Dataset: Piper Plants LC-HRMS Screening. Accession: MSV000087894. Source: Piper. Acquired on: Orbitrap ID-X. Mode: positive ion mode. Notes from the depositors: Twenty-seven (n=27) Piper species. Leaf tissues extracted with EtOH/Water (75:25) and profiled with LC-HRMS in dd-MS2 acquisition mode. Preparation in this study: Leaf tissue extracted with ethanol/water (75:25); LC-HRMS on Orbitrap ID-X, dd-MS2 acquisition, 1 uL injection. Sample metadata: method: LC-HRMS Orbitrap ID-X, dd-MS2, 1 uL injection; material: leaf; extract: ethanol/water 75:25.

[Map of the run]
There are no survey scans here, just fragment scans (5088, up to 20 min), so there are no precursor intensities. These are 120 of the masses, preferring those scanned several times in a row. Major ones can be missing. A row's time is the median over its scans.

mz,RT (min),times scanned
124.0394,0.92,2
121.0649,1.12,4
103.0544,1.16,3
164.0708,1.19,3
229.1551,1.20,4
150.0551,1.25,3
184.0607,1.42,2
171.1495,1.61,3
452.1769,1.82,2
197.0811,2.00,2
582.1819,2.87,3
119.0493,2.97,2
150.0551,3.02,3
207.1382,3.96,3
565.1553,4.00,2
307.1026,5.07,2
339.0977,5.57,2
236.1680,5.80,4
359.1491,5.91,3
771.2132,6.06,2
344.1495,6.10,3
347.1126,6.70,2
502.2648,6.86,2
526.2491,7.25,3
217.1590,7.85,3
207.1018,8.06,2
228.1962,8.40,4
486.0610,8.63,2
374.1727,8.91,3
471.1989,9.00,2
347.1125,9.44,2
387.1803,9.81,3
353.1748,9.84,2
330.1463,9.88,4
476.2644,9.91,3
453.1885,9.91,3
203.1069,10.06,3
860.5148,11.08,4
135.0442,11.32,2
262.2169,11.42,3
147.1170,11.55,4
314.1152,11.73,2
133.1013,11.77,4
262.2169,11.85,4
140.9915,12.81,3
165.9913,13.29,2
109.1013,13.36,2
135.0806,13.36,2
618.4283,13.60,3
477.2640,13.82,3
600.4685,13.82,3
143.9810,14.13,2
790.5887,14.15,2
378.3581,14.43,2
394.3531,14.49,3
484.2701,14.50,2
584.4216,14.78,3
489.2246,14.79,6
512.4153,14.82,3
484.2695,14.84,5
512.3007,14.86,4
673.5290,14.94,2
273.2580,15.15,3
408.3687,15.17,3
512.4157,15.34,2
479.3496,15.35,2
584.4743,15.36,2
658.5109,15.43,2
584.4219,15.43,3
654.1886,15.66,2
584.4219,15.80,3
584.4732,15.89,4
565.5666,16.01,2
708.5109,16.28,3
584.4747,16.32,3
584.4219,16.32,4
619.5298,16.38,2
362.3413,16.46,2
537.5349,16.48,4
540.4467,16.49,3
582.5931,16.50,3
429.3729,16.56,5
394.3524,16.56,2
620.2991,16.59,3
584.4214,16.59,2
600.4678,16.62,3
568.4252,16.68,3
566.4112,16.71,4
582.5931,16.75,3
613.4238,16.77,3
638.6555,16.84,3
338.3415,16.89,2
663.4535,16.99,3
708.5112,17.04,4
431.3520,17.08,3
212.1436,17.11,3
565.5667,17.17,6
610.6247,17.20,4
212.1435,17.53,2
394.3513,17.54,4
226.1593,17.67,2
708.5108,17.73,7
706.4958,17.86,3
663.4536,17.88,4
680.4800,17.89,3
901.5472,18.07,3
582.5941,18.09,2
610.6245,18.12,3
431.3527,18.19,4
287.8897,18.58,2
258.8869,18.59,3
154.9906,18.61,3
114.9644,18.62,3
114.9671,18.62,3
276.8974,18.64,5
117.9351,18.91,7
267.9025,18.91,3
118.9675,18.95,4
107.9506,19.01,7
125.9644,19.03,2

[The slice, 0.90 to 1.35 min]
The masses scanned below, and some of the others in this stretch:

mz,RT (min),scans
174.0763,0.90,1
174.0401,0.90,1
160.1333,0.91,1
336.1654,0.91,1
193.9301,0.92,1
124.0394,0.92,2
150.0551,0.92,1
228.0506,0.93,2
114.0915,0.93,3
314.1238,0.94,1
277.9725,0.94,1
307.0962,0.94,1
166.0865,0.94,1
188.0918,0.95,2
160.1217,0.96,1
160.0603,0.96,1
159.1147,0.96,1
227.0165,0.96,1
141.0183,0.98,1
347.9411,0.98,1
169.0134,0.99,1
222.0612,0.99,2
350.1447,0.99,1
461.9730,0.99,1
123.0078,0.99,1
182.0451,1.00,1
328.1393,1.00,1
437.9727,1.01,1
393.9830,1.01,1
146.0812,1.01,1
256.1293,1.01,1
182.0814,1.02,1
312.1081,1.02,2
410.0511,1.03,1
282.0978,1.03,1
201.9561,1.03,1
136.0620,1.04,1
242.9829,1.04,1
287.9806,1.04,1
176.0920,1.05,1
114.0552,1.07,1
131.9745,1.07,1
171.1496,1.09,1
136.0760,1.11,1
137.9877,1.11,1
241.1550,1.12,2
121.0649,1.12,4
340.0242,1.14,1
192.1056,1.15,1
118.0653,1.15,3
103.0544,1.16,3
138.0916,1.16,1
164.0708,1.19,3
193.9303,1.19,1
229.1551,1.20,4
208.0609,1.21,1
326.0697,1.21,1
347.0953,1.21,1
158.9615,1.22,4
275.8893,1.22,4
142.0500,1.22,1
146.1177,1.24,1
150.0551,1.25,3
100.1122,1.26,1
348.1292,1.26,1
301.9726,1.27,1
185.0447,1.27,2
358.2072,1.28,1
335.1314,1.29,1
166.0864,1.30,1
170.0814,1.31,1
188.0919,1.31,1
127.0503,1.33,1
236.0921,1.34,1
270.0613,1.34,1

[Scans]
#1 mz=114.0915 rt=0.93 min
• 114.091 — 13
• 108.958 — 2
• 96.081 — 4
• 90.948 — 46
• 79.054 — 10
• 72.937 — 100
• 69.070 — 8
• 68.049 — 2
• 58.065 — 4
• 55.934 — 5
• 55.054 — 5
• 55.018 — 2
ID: Ion formula C6H12NO+; adduct and structure open. Some main peaks are unassigned, so the spectrum may be mixed.

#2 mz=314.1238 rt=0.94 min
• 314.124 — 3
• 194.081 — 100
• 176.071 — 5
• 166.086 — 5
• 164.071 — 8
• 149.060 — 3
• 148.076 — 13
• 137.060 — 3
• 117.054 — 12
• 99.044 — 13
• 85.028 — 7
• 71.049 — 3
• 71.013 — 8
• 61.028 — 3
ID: Likely formula C14H19NO7 ([M+H]+, ion C14H20NO7+).
Annotated peaks: m/z 71.013 C3H3O2+; m/z 85.028 C4H5O2+; m/z 99.044 C5H7O2+; m/z 117.054 C5H9O3+ (loss of C9H11NO4); m/z 148.076 C9H10NO+ (loss of C5H10O6); m/z 164.071 C9H10NO2+ (loss of C5H10O5); m/z 166.086 C9H12NO2+ (loss of C5H8O5); m/z 176.071 C10H10NO2+ (loss of C4H10O5); m/z 194.081 C10H12NO3+ (loss of C4H8O4); m/z 314.124 precursor

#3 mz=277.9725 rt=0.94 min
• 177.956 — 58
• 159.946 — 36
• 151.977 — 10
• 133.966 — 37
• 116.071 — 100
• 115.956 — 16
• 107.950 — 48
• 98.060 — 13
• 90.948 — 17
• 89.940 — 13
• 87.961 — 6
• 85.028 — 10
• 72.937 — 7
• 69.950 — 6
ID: Likely inorganic or metal-containing ion.

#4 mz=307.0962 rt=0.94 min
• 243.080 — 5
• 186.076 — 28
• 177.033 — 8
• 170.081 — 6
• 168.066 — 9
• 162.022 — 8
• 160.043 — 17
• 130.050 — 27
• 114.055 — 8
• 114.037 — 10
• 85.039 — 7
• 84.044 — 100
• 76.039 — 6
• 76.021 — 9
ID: Likely formula C11H18N2O6S ([M+H]+, ion C11H19N2O6S+). Likely class: Carboxylic acids and derivatives.
Annotated peaks: m/z 76.021 C2H6NS+; m/z 76.039 C2H6NO2+; m/z 84.044 C4H6NO+; m/z 85.039 C3H5N2O+; m/z 114.037 C5H8NS+ (loss of C6H11NO6); m/z 114.055 C5H8NO2+ (loss of C6H11NO4S); m/z 130.050 C5H8NO3+ (loss of C6H11NO3S); m/z 160.043 C6H10NO2S+ (loss of C5H9NO4); m/z 162.022 C5H8NO3S+ (loss of C6H11NO3); m/z 168.066 C8H10NO3+ (loss of C3H9NO3S); m/z 170.081 C8H12NO3+ (loss of C3H7NO3S); m/z 177.033 C5H9N2O3S+ (loss of C6H10O3); m/z 186.076 C8H12NO4+ (loss of C3H7NO2S); m/z 243.080 C10H15N2O3S+ (loss of CH2O2 + H2O)

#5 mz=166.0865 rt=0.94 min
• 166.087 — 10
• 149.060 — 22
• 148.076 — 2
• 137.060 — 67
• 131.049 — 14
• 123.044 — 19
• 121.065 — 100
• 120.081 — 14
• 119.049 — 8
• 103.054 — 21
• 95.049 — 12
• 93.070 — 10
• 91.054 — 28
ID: Ion formula C9H12NO2+; adduct and structure open. Likely class: Tetrahydroisoquinolines.
Annotated peaks: m/z 91.054 C7H7+ (loss of C2H5NO2); m/z 93.070 C7H9+ (loss of C2H3NO2); m/z 95.049 C6H7O+ (loss of C3H5NO); m/z 103.054 C8H7+ (loss of CH5NO2); m/z 119.049 C8H7O+ (loss of CH5NO); m/z 120.081 C8H10N+ (loss of CH2O2); m/z 121.065 C8H9O+ (loss of CH3NO); m/z 123.044 C7H7O2+ (loss of C2H5N); m/z 131.049 C9H7O+ (loss of H2O + NH3); m/z 137.060 C8H9O2+ (loss of CH3N); m/z 149.060 C9H9O2+ (loss of NH3); m/z 166.087 precursor

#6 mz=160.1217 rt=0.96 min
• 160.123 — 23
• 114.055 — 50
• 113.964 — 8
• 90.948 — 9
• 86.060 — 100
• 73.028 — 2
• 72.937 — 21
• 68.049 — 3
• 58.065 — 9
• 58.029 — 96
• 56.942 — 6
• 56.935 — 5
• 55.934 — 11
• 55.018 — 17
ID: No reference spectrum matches. No formula scored well. By mass alone: 86.060 C4H8NO+.

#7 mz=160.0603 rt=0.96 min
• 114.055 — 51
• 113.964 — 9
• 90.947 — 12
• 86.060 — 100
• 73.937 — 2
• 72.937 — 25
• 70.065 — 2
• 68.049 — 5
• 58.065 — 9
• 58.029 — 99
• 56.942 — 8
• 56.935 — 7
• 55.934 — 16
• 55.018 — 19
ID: Likely formula C6H9NO4 ([M+H]+, ion C6H10NO4+).
Annotated peaks: m/z 55.018 C3H3O+ (loss of C3H7NO3); m/z 58.029 C2H4NO+ (loss of C4H6O3); m/z 58.065 C3H8N+ (loss of C3H2O4); m/z 68.049 C4H6N+ (loss of C2H4O4); m/z 86.060 C4H8NO+ (loss of C2H2O3); m/z 114.055 C5H8NO2+ (loss of CH2O2)
Chance of each structure for C6H9NO4 [M+H]+: N-methyl-2-oxoglutaramic acid, CNC(=O)CCC(=O)C(=O)O, p=45%; CNC(=O)C(=O)CCC(=O)O (in silico), p=3%; not listed, p=52%

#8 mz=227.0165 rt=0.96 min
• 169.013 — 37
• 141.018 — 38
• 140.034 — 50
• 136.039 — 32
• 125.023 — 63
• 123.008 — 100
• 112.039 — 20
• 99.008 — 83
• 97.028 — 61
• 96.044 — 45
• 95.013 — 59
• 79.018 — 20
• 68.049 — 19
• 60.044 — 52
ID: Likely formula C7H8O7 ([M+Na]+, ion C7H8NaO7+). Another ion of the same compound would help confirm this.
Annotated peaks: m/z 79.018 C5H3O+ (loss of C2H5NaO6); m/z 95.013 C5H3O2+ (loss of C2H5NaO5); m/z 97.028 C5H5O2+ (loss of C2H3NaO5); m/z 99.008 C4H3O3+ (loss of C3H5NaO4); m/z 125.023 C6H5O3+ (loss of CH3NaO4); m/z 141.018 C6H5O4+ (loss of CH3NaO3); m/z 169.013 C7H5O5+

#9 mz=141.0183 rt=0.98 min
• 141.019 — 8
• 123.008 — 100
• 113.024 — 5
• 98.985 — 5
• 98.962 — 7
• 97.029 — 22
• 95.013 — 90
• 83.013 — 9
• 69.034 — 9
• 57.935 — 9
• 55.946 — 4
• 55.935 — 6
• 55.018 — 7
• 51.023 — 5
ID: Likely formula C6H4O4 ([M+H]+, ion C6H5O4+).
Annotated peaks: m/z 51.023 C4H3+ (loss of C2H2O4); m/z 55.018 C3H3O+ (loss of C3H2O3); m/z 69.034 C4H5O+ (loss of C2O3); m/z 83.013 C4H3O2+ (loss of C2H2O2); m/z 95.013 C5H3O2+ (loss of CH2O2); m/z 97.029 C5H5O2+ (loss of CO2); m/z 113.024 C5H5O3+ (loss of CO); m/z 141.019 precursor

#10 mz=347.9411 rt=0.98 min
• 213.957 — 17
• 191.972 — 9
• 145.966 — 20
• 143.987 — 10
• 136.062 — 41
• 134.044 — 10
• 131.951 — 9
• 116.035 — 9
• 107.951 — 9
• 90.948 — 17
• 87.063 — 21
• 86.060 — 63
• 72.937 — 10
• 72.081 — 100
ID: Likely inorganic or metal-containing ion. A better scan would help confirm this.

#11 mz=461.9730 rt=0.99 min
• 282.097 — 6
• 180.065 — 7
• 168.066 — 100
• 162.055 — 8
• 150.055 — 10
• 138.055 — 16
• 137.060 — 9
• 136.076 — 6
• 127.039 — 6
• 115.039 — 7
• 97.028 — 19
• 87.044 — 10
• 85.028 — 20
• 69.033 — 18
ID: Likely inorganic or metal-containing ion. A better scan would help confirm this.

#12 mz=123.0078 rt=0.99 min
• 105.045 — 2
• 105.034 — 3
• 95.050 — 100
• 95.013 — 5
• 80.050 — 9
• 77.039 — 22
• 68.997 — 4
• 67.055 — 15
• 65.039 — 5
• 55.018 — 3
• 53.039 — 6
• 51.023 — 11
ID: Best ion formula, uncertain: C6H3O3+. Some main peaks are unassigned, so the spectrum may be mixed.

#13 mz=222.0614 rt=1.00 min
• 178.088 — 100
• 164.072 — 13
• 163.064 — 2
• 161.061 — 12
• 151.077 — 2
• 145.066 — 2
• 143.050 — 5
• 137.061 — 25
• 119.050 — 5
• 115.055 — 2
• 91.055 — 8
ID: Elutes with scan 8, and the two masses fit one molecule, C7H8O7, as [M+Na]+ there and [M+NH4]+ here. That would make the ion C7H12NO7+.

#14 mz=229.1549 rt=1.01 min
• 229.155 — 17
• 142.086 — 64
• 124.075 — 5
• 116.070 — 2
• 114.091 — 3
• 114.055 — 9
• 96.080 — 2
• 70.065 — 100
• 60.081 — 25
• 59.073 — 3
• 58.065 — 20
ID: [M]+ of C11H21N2O3; best candidate, uncertain: Tmap, CC(C(=O)N1CCCC1C(=O)[O-])[N+](C)(C)C.
Annotated peaks: m/z 58.065 C3H8N+ (loss of C8H13NO3); m/z 60.081 C3H10N+ (loss of C8H11NO3); m/z 70.065 C4H8N+ (loss of C7H13NO3); m/z 114.055 C5H8NO2+ (loss of C6H13NO); m/z 124.075 C7H10NO+ (loss of C4H11NO2); m/z 142.086 C7H12NO2+ (loss of C4H9NO); m/z 229.155 precursor
Chance of each structure for C11H20N2O3 [M]+: Tmap, CC(C(=O)N1CCCC1C(=O)[O-])[N+](C)(C)C, p=70%; not listed, p=30%

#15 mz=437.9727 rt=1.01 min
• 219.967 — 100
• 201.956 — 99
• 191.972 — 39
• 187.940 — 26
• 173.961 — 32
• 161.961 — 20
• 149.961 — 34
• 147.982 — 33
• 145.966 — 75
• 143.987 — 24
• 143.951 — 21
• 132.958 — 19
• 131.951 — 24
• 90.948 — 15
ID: Likely inorganic or metal-containing ion.

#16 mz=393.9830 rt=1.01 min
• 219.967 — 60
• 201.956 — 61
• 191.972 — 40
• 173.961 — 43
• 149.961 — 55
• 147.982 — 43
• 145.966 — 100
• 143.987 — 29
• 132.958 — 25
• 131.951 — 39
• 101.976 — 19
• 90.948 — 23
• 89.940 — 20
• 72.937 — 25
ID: Likely inorganic or metal-containing ion.

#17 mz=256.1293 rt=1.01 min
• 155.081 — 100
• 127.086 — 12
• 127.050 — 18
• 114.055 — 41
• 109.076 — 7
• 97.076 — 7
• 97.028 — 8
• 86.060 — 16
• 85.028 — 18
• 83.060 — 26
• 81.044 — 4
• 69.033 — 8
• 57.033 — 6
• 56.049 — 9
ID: Likely formula C11H17N3O4 ([M+H]+, ion C11H18N3O4+). Likely class: Carboxylic acids and derivatives.
Annotated peaks: m/z 56.049 C3H6N+; m/z 57.033 C3H5O+ (loss of C8H13N3O3); m/z 69.033 C4H5O+ (loss of C7H13N3O3); m/z 81.044 C4H5N2+ (loss of C7H13NO4); m/z 83.060 C4H7N2+ (loss of C7H11NO4); m/z 85.028 C4H5O2+ (loss of C7H13N3O2); m/z 86.060 C4H8NO+ (loss of C7H10N2O3); m/z 97.028 C5H5O2+ (loss of C6H13N3O2); m/z 97.076 C5H9N2+ (loss of C6H9NO4); m/z 109.076 C6H9N2+ (loss of C5H9NO4); m/z 114.055 C5H8NO2+ (loss of C6H10N2O2); m/z 127.050 C5H7N2O2+ (loss of C6H11NO2); m/z 127.086 C6H11N2O+ (loss of C5H7NO3); m/z 155.081 C7H11N2O2+ (loss of C4H7NO2)

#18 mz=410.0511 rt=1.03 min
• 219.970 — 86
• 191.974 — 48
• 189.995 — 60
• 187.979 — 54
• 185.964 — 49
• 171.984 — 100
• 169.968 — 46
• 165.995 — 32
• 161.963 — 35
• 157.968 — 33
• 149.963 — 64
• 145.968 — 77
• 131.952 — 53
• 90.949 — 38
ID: Likely inorganic or metal-containing ion.

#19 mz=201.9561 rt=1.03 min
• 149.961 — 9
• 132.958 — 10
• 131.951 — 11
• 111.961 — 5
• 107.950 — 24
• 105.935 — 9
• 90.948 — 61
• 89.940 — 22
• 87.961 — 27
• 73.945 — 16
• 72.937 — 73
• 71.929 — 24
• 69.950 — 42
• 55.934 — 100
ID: Likely inorganic or metal-containing ion.

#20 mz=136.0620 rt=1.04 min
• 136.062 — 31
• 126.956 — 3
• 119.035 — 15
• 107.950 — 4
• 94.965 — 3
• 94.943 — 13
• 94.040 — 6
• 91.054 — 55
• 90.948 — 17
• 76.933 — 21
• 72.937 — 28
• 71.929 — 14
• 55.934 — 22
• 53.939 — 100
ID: Ion formula C5H6N5+; adduct and structure open. Some main peaks are unassigned, so the spectrum may be mixed.

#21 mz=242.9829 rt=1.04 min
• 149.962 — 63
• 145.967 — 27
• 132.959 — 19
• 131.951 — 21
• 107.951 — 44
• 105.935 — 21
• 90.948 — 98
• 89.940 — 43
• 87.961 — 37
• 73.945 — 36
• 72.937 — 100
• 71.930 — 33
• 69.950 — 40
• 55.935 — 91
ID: Likely inorganic or metal-containing ion.

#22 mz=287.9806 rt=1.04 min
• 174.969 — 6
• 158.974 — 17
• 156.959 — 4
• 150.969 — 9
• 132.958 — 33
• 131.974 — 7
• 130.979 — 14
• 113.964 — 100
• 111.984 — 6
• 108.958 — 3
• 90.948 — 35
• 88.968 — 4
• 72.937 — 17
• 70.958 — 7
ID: Likely inorganic or metal-containing ion.

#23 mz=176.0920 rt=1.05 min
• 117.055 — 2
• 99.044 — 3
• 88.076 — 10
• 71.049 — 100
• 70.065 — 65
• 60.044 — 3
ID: Likely formula C7H13NO4 ([M+H]+, ion C7H14NO4+).
Annotated peaks: m/z 70.065 C4H8N+ (loss of C3H6O4); m/z 71.049 C4H7O+ (loss of C3H7NO3); m/z 88.076 C4H10NO+ (loss of C3H4O3)
Chance of each structure for C7H13NO4 [M+H]+: 5-acetamido-2-hydroxypentanoic acid, CC(=O)NCCCC(O)C(=O)O, p=14%; 2-acetamido-5-hydroxypentanoic acid, CC(=O)NC(CCCO)C(=O)O (in silico), p=8%; not listed, p=78%

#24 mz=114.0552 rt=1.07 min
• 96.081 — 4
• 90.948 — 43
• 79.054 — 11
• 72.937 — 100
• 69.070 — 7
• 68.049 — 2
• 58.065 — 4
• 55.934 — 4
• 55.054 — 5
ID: Best ion formula, uncertain: C5H8NO2+. Some main peaks are unassigned, so the spectrum may be mixed.

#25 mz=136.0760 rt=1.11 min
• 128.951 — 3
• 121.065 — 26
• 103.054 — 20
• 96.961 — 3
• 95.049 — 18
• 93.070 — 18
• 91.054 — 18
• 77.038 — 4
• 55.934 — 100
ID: Best ion formula, uncertain: C8H10NO+. Some main peaks are unassigned, so the spectrum may be mixed.

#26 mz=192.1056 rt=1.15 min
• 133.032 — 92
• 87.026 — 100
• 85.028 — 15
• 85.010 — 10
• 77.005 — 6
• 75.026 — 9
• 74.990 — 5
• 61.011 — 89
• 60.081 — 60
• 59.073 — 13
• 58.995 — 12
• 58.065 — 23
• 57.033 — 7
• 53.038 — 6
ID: Ion formula C8H18NO2S+; adduct and structure open.
Annotated peaks: m/z 53.038 C4H5+; m/z 57.033 C3H5O+ (loss of C5H13NOS); m/z 58.065 C3H8N+ (loss of C5H10O2S); m/z 58.995 C2H3S+ (loss of C6H15NO2); m/z 60.081 C3H10N+ (loss of C5H8O2S); m/z 61.011 C2H5S+ (loss of C6H13NO2); m/z 74.990 C2H3OS+ (loss of C6H15NO); m/z 75.026 C3H7S+ (loss of C5H11NO2); m/z 77.005 C2H5OS+ (loss of C6H13NO); m/z 85.010 C4H5S+; m/z 85.028 C4H5O2+; m/z 87.026 C4H7S+ (loss of C4H11NO2); m/z 133.032 C5H9O2S+ (loss of C3H9N)
Chance of each structure for C8H18NO2S [M]+: [(1S)-1-carboxy-3-methylsulfanylpropyl]-trimethylazanium, CSCCC(C(=O)O)[N+](C)(C)C, p=24%; not listed, p=76%

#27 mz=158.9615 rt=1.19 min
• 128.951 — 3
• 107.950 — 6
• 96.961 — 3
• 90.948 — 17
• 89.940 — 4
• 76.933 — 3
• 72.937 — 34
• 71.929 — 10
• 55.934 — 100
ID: Likely salt cluster ion.

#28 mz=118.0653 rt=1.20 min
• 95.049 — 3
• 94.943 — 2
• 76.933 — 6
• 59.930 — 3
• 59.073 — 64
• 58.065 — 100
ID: Ion formula C8H8N+; adduct and structure open.

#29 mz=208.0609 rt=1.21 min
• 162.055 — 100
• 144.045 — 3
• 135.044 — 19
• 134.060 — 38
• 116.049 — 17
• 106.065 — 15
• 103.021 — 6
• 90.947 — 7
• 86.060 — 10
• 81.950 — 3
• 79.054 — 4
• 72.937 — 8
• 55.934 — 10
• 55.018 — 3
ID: Likely formula C10H9NO4 ([M+H]+, ion C10H10NO4+).
Annotated peaks: m/z 79.054 C6H7+ (loss of C4H3NO4); m/z 106.065 C7H8N+ (loss of C3H2O4); m/z 116.049 C8H6N+ (loss of C2H4O4); m/z 134.060 C8H8NO+ (loss of C2H2O3); m/z 135.044 C8H7O2+ (loss of C2H3NO2); m/z 162.055 C9H8NO2+ (loss of CH2O2)
Chance of each structure for C10H9NO4 [M+H]+: JS-1, O=C(O)C1Cc2cc(O)c(O)cc2C=N1, p=10%; 6,8-dihydroxy-3,4-dihydroisoquinoline-3-carboxylic acid, O=C(O)C1Cc2cc(O)cc(O)c2C=N1, p=4%; O=C(O)C1=NCCc2cc(O)c(O)cc21 (in silico), p=3%; not listed, p=83%

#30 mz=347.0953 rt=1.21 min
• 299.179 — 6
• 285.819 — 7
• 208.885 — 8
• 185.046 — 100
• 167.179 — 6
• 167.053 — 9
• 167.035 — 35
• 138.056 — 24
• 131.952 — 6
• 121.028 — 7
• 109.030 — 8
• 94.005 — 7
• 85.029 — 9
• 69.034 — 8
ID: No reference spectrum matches. No formula scored well. By mass alone: 85.029 C4H5O2+, 69.034 C4H5O+.

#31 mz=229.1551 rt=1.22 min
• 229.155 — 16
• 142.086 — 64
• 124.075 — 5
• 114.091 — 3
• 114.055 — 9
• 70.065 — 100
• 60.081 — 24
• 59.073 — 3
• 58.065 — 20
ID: [M]+ of C11H21N2O3; best candidate, uncertain: Tmap, CC(C(=O)N1CCCC1C(=O)[O-])[N+](C)(C)C. Likely class: Carboxylic acids and derivatives.
Annotated peaks: m/z 58.065 C3H8N+ (loss of C8H13NO3); m/z 60.081 C3H10N+ (loss of C8H11NO3); m/z 70.065 C4H8N+ (loss of C7H13NO3); m/z 114.055 C5H8NO2+ (loss of C6H13NO); m/z 124.075 C7H10NO+ (loss of C4H11NO2); m/z 142.086 C7H12NO2+ (loss of C4H9NO); m/z 229.155 precursor
Chance of each structure for C11H20N2O3 [M]+: Tmap, CC(C(=O)N1CCCC1C(=O)[O-])[N+](C)(C)C, p=70%; not listed, p=30%

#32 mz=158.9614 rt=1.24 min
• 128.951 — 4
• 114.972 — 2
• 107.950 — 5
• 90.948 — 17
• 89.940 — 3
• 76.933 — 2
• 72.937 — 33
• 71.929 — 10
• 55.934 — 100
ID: Likely salt cluster ion.

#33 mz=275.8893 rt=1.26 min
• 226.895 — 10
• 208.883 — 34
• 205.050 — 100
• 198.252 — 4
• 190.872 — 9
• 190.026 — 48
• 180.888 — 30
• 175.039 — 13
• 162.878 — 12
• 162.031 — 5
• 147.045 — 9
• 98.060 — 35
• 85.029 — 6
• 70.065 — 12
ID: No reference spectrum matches. No formula scored well. By mass alone: 70.065 C4H8N+.

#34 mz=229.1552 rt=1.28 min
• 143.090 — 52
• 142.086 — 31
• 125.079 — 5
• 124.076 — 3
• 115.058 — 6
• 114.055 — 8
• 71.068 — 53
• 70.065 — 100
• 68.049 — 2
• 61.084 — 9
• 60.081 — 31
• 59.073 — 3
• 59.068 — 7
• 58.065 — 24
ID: [M]+ of C11H21N2O3, probably Tmap, CC(C(=O)N1CCCC1C(=O)[O-])[N+](C)(C)C. Likely class: Carboxylic acids and derivatives.
Annotated peaks: m/z 58.065 C3H8N+ (loss of C8H13NO3); m/z 60.081 C3H10N+ protonated trimethylamine; m/z 70.065 C4H8N+ pyrrolinium (proline/pyrrolidine immonium); m/z 114.055 C5H8NO2+ (loss of C6H13NO); m/z 142.086 C7H12NO2+ (loss of C4H9NO)
Chance of each structure for C11H20N2O3 [M]+: Tmap, CC(C(=O)N1CCCC1C(=O)[O-])[N+](C)(C)C, p=77%; not listed, p=23%

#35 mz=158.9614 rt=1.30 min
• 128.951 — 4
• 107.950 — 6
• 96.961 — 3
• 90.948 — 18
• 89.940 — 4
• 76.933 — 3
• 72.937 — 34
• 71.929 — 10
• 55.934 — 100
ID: Likely salt cluster ion.

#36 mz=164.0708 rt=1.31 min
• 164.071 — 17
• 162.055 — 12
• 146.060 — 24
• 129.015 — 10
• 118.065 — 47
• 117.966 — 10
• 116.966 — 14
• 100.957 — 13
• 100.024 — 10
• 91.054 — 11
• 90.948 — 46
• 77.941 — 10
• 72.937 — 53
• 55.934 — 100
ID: Ion formula C9H10NO2+; adduct and structure open. A better scan would help confirm this. Some main peaks are unassigned, so the spectrum may be mixed.

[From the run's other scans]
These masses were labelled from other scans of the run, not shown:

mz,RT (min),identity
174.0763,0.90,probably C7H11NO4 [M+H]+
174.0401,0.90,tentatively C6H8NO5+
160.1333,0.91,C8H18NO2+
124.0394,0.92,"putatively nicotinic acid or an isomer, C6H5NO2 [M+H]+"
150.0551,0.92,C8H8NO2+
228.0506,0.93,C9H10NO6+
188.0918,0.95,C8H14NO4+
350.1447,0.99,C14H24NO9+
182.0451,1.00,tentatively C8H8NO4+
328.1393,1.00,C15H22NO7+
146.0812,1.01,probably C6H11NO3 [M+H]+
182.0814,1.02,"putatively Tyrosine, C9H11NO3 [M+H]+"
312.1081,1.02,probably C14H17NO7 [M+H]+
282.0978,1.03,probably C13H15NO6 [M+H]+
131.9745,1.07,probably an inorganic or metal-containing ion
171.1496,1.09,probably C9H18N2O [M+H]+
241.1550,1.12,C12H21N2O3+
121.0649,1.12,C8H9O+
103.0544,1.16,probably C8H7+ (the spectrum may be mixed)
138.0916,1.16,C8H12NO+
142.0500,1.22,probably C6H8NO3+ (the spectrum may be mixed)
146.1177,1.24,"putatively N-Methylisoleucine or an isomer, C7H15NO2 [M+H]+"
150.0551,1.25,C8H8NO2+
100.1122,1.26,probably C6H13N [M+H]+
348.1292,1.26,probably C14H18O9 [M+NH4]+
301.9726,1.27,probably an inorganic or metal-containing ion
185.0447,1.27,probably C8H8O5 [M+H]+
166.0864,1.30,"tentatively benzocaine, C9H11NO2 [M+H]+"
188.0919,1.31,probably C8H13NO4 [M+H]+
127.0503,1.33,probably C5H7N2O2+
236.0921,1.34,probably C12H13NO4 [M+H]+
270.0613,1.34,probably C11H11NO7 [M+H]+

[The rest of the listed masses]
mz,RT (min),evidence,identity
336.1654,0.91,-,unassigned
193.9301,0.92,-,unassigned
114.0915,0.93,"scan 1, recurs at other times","probably C6H12NO+ (the spectrum may be mixed) (perhaps background, or a peak's tail)"
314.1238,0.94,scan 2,probably C14H19NO7 [M+H]+
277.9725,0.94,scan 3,probably an inorganic or metal-containing ion
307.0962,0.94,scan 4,probably C11H18N2O6S [M+H]+
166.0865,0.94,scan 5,C9H12NO2+
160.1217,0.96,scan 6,unassigned
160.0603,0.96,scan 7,probably C6H9NO4 [M+H]+
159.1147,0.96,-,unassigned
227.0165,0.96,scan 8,probably C7H8O7 [M+Na]+
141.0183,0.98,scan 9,probably C6H4O4 [M+H]+
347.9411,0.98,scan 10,probably an inorganic or metal-containing ion
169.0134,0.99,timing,probably [M+H-2H2O]+ of the molecule that gives 227.0165 (C7H8O7)
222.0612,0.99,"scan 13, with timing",probably [M+NH4]+ of the molecule that gives 227.0165 (C7H8O7)
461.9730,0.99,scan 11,probably an inorganic or metal-containing ion
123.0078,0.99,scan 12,tentatively C6H3O3+ (the spectrum may be mixed)
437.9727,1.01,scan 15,probably an inorganic or metal-containing ion
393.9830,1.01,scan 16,probably an inorganic or metal-containing ion
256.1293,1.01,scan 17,probably C11H17N3O4 [M+H]+
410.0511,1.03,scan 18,probably an inorganic or metal-containing ion
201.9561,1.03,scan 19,probably an inorganic or metal-containing ion
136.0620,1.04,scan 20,probably C5H6N5+ (the spectrum may be mixed)
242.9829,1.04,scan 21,probably an inorganic or metal-containing ion
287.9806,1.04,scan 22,probably an inorganic or metal-containing ion
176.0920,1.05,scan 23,probably C7H13NO4 [M+H]+
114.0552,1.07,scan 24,tentatively C5H8NO2+ (the spectrum may be mixed)
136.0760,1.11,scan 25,tentatively C8H10NO+ (the spectrum may be mixed)
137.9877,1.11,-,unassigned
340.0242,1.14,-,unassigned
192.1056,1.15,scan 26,C8H18NO2S+
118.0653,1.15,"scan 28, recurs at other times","probably C8H8N+ (perhaps background, or a peak's tail)"
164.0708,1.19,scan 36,probably C9H10NO2+ (the spectrum may be mixed)
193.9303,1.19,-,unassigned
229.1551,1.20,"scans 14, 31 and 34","likely Tmap, C11H21N2O3 [M]+"
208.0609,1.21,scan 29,probably C10H9NO4 [M+H]+
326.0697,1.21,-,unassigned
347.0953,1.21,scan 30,unassigned
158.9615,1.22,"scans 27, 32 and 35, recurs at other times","probably a salt cluster ion (perhaps background, or a peak's tail)"
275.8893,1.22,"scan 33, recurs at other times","unassigned (perhaps background, or a peak's tail)"
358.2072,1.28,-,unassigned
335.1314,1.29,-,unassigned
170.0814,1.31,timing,probably [M+H-H2O]+ of the molecule that gives 188.0919 (C8H13NO4)

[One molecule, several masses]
- At 0.96 min, 3 masses probably come from one molecule, C7H8O7: 227.0165 [M+Na]+, 222.0612 [M+NH4]+ and 169.0134 [M+H-2H2O]+.
- At 1.31 min, 2 masses probably come from one molecule, C8H13NO4: 188.0919 [M+H]+ and 170.0814 [M+H-H2O]+.